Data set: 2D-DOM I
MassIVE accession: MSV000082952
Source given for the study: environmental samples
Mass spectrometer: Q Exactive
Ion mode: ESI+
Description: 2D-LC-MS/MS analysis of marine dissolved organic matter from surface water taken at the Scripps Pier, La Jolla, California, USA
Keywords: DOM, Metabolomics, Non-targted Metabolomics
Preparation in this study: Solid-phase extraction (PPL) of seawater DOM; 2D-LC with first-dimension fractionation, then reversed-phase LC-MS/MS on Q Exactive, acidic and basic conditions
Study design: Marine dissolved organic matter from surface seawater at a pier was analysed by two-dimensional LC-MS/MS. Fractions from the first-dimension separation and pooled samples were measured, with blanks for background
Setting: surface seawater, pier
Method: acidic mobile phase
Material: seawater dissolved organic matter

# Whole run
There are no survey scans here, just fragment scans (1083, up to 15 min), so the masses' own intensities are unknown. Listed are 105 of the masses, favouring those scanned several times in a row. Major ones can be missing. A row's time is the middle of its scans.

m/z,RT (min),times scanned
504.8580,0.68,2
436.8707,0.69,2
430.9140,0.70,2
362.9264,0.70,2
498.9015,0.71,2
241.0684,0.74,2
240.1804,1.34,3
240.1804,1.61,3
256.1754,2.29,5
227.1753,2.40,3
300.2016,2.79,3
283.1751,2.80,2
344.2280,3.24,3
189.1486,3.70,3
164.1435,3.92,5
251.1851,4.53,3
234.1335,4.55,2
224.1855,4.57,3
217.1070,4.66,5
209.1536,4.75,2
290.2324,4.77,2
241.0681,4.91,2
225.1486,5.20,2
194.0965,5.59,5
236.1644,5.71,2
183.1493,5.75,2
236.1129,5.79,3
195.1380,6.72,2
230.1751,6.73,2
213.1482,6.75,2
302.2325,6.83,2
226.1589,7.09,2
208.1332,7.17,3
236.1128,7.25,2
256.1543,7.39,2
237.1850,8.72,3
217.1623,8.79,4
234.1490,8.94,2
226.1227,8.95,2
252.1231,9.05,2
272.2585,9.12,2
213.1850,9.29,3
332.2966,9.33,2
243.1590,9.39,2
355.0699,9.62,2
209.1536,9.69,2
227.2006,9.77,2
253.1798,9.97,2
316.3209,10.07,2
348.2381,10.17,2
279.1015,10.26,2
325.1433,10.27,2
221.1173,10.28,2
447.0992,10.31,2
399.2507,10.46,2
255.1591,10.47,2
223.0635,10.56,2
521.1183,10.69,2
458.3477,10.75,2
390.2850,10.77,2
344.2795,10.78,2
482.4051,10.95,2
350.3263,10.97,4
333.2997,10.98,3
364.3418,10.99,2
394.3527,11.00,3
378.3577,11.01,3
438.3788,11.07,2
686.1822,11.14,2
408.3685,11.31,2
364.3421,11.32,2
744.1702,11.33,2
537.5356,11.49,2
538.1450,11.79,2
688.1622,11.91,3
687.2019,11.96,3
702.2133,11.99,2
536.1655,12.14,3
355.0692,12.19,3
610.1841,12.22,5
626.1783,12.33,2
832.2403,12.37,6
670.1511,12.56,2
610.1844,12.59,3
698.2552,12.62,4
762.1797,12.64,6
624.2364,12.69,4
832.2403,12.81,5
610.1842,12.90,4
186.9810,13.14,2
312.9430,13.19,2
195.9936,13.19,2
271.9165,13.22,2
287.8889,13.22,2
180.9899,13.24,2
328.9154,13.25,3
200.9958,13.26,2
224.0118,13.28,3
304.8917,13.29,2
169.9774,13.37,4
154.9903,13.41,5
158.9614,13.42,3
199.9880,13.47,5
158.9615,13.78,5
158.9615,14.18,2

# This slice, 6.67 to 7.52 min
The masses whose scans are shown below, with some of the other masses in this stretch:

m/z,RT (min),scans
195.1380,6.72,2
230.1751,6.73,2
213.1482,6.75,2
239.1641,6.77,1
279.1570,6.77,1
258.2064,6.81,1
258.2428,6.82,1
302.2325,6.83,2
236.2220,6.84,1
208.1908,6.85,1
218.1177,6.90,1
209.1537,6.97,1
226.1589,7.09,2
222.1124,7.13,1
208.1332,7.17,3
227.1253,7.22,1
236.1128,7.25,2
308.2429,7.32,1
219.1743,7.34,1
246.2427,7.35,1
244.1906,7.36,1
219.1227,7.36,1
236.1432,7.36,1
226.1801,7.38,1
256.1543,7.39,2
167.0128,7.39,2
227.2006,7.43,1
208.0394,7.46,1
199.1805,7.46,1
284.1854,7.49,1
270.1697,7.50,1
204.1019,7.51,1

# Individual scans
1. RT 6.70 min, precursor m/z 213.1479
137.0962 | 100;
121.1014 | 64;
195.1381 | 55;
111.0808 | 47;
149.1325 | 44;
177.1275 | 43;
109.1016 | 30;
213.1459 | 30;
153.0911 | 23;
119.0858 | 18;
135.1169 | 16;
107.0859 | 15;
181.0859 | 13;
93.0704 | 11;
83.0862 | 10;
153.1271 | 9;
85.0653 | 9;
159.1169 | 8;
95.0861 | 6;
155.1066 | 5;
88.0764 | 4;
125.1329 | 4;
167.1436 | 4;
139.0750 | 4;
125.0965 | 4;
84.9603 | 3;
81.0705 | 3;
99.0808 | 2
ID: C12H21O3+; most likely C12H20O3 as [M+H]+. No structure assigned. (p = 0.94).
Peaks: 195.1381 C12H19O2+ (H2O lost) | 177.1275 C12H17O+ (2 H2O lost) | 159.1169 C12H15+ (3 H2O lost) | 155.1066 C9H15O2+ (C3H6O lost) | 153.1271 C10H17O+ (C2H4O2 lost) | 153.0911 C9H13O2+ (C3H8O lost) | 149.1325 C11H17+ (CH2O2 + H2O lost) | 137.0962 C9H13O+ (C3H8O2 lost) | 135.1169 C10H15+ (C2H6O3 lost) | 121.1014 C9H13+ (C3H8O3 lost) | 119.0858 C9H11+ | 111.0808 C7H11O+ (C5H10O2 lost) | 109.1016 C8H13+ (C4H8O3 lost) | 107.0859 C8H11+ (C4H10O3 lost) | 95.0861 C7H11+ (C5H10O3 lost) | 93.0704 C7H9+ (C5H12O3 lost) | 85.0653 C5H9O+ (C7H12O2 lost) | 83.0862 C6H11+ (C6H10O3 lost)

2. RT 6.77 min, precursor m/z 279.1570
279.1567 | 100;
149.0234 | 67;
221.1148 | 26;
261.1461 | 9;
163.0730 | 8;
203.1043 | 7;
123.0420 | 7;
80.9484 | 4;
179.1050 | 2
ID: The ion is C14H24NaO4+. This scan alone may not settle the call.

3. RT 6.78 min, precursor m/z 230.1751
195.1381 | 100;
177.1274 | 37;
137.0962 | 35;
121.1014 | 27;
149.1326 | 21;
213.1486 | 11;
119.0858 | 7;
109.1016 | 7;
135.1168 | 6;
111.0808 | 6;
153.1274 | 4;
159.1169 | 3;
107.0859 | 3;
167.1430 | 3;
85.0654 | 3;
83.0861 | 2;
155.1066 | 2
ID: Appears at about the same time as scan 1, and the two masses fit one molecule, C12H20O3, as [M+H]+ there and [M+NH4]+ here. That would make the ion C12H24NO3+.
Peaks: 213.1486 C12H21O3+ (NH3 lost) | 195.1381 C12H19O2+ (H2O + NH3 lost) | 177.1274 C12H17O+ (2 H2O + NH3 lost) | 167.1430 C11H19O+ (CH5NO2 lost) | 155.1066 C9H15O2+ (C3H9NO lost) | 153.1274 C10H17O+ (C2H7NO2 lost) | 149.1326 C11H17+ | 137.0962 C9H13O+ | 135.1168 C10H15+ | 121.1014 C9H13+ | 119.0858 C9H11+ | 111.0808 C7H11O+ (C5H13NO2 lost) | 109.1016 C8H13+ (C4H11NO3 lost) | 107.0859 C8H11+ | 85.0654 C5H9O+ (C7H15NO2 lost) | 83.0861 C6H11+ (C6H13NO3 lost)

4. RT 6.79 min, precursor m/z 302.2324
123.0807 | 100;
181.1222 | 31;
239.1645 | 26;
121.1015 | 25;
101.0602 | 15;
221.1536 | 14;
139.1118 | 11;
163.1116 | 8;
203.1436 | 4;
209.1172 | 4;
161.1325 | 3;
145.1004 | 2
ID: The ion is C16H32NO4+. (p = 0.98).
Peaks: 239.1645 C14H23O3+ | 221.1536 C14H21O2+ | 163.1116 C11H15O+ | 139.1118 C9H15O+ (C7H17NO3 lost) | 123.0807 C8H11O+ | 121.1015 C9H13+ | 101.0602 C5H9O2+

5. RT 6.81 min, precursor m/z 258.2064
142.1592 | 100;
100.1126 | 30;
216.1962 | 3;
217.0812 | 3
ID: The ion is C14H28NO3+. (p = 0.99).
Peaks: 142.1592 C9H20N+ (C5H8O3 lost) | 100.1126 C6H14N+ (C8H14O3 lost)

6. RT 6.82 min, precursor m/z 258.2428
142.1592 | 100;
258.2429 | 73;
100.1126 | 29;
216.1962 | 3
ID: C15H32NO2+; most likely C15H31NO2 as [M+H]+. No structure assigned. (p = 0.93).
Peaks: 258.2429 C15H32NO2+ precursor | 142.1592 C9H20N+ (C6H12O2 lost) | 100.1126 C6H14N+ (C9H18O2 lost)

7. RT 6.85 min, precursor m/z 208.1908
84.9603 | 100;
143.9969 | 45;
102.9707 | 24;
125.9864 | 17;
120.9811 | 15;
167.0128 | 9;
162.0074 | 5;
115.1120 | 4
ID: Best ion formula, uncertain: C10H26NO3+. This ion alone may not settle the call. Some main peaks are unassigned, so the spectrum may be mixed.

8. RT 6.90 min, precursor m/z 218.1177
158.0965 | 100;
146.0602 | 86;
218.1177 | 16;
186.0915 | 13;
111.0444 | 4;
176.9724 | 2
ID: The ion is C13H16NO2+. (p = 1.00).
Peaks: 218.1177 C13H16NO2+ precursor | 186.0915 C12H12NO+ (CH4O lost) | 158.0965 C11H12N+ (C2H4O2 lost) | 146.0602 C9H8NO+ (C4H8O lost)

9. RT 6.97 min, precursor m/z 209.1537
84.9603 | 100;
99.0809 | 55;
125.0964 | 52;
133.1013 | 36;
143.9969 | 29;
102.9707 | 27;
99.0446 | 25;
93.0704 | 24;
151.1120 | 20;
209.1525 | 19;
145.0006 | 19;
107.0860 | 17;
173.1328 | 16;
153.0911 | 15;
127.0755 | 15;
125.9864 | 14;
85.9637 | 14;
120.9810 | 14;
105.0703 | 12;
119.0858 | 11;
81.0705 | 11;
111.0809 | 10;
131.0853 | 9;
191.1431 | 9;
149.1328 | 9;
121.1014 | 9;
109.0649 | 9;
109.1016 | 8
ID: C13H21O2+; most likely C13H20O2 as [M+H]+. No structure assigned. This scan alone may not settle the call. (p = 0.75).
Chance of each structure for C13H20O2 [M+H]+: 9% CC(=O)C=CC12OC1(C)CCCC2(C)C | 5% CC(=O)C=CC1C(C)=CC(O)CC1(C)C | 86% something else
Peaks: 209.1525 C13H21O2+ precursor | 191.1431 C13H19O+ (H2O lost) | 173.1328 C13H17+ (2 H2O lost) | 153.0911 C9H13O2+ (C4H8 lost) | 151.1120 C10H15O+ (C3H6O lost) | 149.1328 C11H17+ (C2H4O2 lost) | 133.1013 C10H13+ (C3H8O2 lost) | 131.0853 C10H11+ | 127.0755 C7H11O2+ (C6H10 lost) | 125.0964 C8H13O+ (C5H8O lost) | 121.1014 C9H13+ (C4H8O2 lost) | 119.0858 C9H11+ (C4H10O2 lost) | 111.0809 C7H11O+ (C6H10O lost) | 109.1016 C8H13+ (C5H8O2 lost) | 109.0649 C7H9O+ (C6H12O lost) | 107.0860 C8H11+ (C5H10O2 lost) | 105.0703 C8H9+ (C5H12O2 lost) | 99.0809 C6H11O+ (C7H10O lost) | 99.0446 C5H7O2+ (C8H14 lost) | 93.0704 C7H9+ (C6H12O2 lost) | 81.0705 C6H9+ (C7H12O2 lost)

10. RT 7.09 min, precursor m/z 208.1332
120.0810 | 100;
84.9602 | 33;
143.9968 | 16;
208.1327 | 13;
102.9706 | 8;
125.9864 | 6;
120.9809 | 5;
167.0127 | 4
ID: Best ion formula, uncertain: C12H18NO2+. (p = 0.81).
Peaks: 208.1327 C12H18NO2+ precursor | 120.0810 C8H10N+ (C4H8O2 lost)

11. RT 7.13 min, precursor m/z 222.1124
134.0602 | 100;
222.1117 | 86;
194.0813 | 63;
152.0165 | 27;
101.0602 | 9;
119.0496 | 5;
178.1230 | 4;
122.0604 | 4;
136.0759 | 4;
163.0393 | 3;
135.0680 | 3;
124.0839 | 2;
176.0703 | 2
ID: The ion is C12H16NO3+. (p = 1.00).
Peaks: 222.1117 C12H16NO3+ precursor | 194.0813 C10H12NO3+ (C2H4 lost) | 178.1230 C11H16NO+ (CO2 lost) | 136.0759 C8H10NO+ (C4H6O2 lost) | 134.0602 C8H8NO+ (C4H8O2 lost) | 122.0604 C7H8NO+ (C5H8O2 lost) | 119.0496 C8H7O+ (C4H9NO2 lost) | 101.0602 C5H9O2+ (C7H7NO lost)

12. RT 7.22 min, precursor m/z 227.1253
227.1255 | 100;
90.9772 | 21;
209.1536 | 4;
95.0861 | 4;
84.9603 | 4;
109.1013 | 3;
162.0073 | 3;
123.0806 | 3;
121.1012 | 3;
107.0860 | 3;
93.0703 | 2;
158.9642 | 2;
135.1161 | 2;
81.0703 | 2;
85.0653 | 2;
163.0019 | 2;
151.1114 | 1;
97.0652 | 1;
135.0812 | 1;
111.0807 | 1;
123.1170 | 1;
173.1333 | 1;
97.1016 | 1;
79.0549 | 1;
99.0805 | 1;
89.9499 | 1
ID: Best ion formula, uncertain: C10H20NaO4+. This scan alone may not settle the call.

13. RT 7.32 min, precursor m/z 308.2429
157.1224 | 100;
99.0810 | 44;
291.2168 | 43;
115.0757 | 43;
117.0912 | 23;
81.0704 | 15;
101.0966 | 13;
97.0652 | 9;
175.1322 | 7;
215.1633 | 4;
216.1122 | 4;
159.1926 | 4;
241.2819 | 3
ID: C15H34NO5+; most likely C15H30O5 as [M+NH4]+. No structure assigned. (p = 0.92).
Peaks: 291.2168 C15H31O5+ (NH3 lost) | 157.1224 C9H17O2+ | 117.0912 C6H13O2+ (C9H21NO3 lost) | 115.0757 C6H11O2+ | 101.0966 C6H13O+ | 99.0810 C6H11O+ | 97.0652 C6H9O+ | 81.0704 C6H9+

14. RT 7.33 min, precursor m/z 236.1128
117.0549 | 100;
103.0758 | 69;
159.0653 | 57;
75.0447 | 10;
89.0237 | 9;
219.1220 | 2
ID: C9H18NO6+; most likely C9H14O6 as [M+NH4]+. No structure assigned. (p = 0.95).
Peaks: 159.0653 C7H11O4+ (C2H7NO2 lost) | 117.0549 C5H9O3+ (C4H9NO3 lost) | 103.0758 C5H11O2+ (C4H7NO4 lost) | 89.0237 C3H5O3+ (C6H13NO3 lost) | 75.0447 C3H7O2+ (C6H11NO4 lost)

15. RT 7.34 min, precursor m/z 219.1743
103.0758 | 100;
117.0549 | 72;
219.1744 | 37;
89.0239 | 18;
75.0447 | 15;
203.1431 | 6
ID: Not annotated.

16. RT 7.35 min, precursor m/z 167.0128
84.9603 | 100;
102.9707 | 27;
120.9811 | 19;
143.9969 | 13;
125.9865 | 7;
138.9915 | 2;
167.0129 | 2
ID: Reads as inorganic or metal-containing ion. (p = 0.80)

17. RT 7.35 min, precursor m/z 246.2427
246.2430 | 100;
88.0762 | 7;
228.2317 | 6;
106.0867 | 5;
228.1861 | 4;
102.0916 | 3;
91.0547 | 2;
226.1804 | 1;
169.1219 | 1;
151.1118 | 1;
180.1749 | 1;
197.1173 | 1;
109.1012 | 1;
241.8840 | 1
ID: The ion is C14H32NO2+. (p = 1.00).
Peaks: 246.2430 C14H32NO2+ precursor | 180.1749 C12H22N+ | 109.1012 C8H13+

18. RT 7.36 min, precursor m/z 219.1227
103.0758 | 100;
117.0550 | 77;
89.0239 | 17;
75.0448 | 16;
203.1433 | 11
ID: C10H19O5+; most likely C10H18O5 as [M+H]+. No structure assigned. (p = 0.96).
Chance of each structure for C10H18O5 [M+H]+: 8% diethyl 2-ethoxy-2-methylpropanedioate, CCOC(=O)C(C)(OCC)C(=O)OCC | 7% ethyl 4,4-diethoxy-2-oxobutanoate, CCOC(=O)C(=O)CC(OCC)OCC | 4% ethyl 4,4-diethoxy-3-oxobutanoate, CCOC(=O)CC(=O)C(OCC)OCC | 81% something else
Peaks: 117.0550 C5H9O3+ (C5H10O2 lost) | 103.0758 C5H11O2+ (C5H8O3 lost) | 89.0239 C3H5O3+ (C7H14O2 lost) | 75.0448 C3H7O2+ (C7H12O3 lost)

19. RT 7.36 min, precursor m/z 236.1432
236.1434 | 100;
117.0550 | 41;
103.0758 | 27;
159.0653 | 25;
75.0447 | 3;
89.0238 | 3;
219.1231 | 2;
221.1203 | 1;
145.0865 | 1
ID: By mass alone: 103.0758 C5H11O2+, 75.0447 C3H7O2+.

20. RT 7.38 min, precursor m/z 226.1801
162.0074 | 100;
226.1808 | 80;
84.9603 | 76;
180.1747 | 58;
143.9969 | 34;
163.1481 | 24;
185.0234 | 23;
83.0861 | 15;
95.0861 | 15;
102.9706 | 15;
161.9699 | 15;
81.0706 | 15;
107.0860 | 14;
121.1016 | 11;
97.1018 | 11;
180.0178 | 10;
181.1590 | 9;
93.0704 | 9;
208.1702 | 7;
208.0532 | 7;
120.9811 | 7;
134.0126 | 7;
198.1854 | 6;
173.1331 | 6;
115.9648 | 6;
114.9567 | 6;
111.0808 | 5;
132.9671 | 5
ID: Best ion formula, uncertain: C13H24NO2+.

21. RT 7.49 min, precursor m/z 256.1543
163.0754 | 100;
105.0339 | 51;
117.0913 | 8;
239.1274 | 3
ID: The ion is C13H22NO4+. (p = 1.00). Class: Benzene and substituted derivatives.
Peaks: 163.0754 C10H11O2+ | 117.0913 C6H13O2+ (C7H9NO2 lost) | 105.0339 C7H5O+

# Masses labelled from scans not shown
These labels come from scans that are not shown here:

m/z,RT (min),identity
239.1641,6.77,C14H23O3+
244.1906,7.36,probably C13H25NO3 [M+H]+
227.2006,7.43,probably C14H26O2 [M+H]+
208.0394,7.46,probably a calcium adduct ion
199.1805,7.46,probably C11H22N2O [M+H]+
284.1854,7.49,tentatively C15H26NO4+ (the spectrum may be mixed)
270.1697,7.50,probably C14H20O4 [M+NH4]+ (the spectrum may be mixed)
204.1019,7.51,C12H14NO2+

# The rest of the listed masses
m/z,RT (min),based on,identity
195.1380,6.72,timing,probably [M+H-H2O]+ of the molecule that gives 213.1482 (C12H20O3)
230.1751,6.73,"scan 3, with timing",probably [M+NH4]+ of the molecule that gives 213.1482 (C12H20O3)
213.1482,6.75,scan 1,probably C12H20O3 [M+H]+
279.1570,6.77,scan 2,probably C14H24NaO4+
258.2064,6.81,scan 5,C14H28NO3+
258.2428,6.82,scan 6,probably C15H31NO2 [M+H]+
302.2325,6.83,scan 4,C16H32NO4+
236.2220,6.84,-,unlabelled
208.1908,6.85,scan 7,tentatively C10H26NO3+ (the spectrum may be mixed)
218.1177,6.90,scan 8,C13H16NO2+
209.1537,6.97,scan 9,probably C13H20O2 [M+H]+
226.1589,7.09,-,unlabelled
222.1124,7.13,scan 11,C12H16NO3+
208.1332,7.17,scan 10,tentatively C12H18NO2+
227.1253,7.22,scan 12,tentatively C10H20NaO4+
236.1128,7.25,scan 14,probably C9H14O6 [M+NH4]+
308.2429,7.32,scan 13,probably C15H30O5 [M+NH4]+
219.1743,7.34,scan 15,unlabelled
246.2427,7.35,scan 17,C14H32NO2+
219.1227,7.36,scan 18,probably C10H18O5 [M+H]+
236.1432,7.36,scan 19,unlabelled
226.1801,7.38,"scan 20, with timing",probably [M+H-H2O]+ of the molecule that gives 244.1906 (C13H25NO3)
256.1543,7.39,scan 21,C13H22NO4+
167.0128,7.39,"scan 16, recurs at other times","probably an inorganic or metal-containing ion (perhaps background, or a peak's tail)"

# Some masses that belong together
- At 6.75 min, 3 masses probably come from one molecule, C12H20O3: 213.1482 [M+H]+, 230.1751 [M+NH4]+ and 195.1380 [M+H-H2O]+.
- At 7.36 min, 2 masses probably come from one molecule, C13H25NO3: 244.1906 [M+H]+ and 226.1801 [M+H-H2O]+.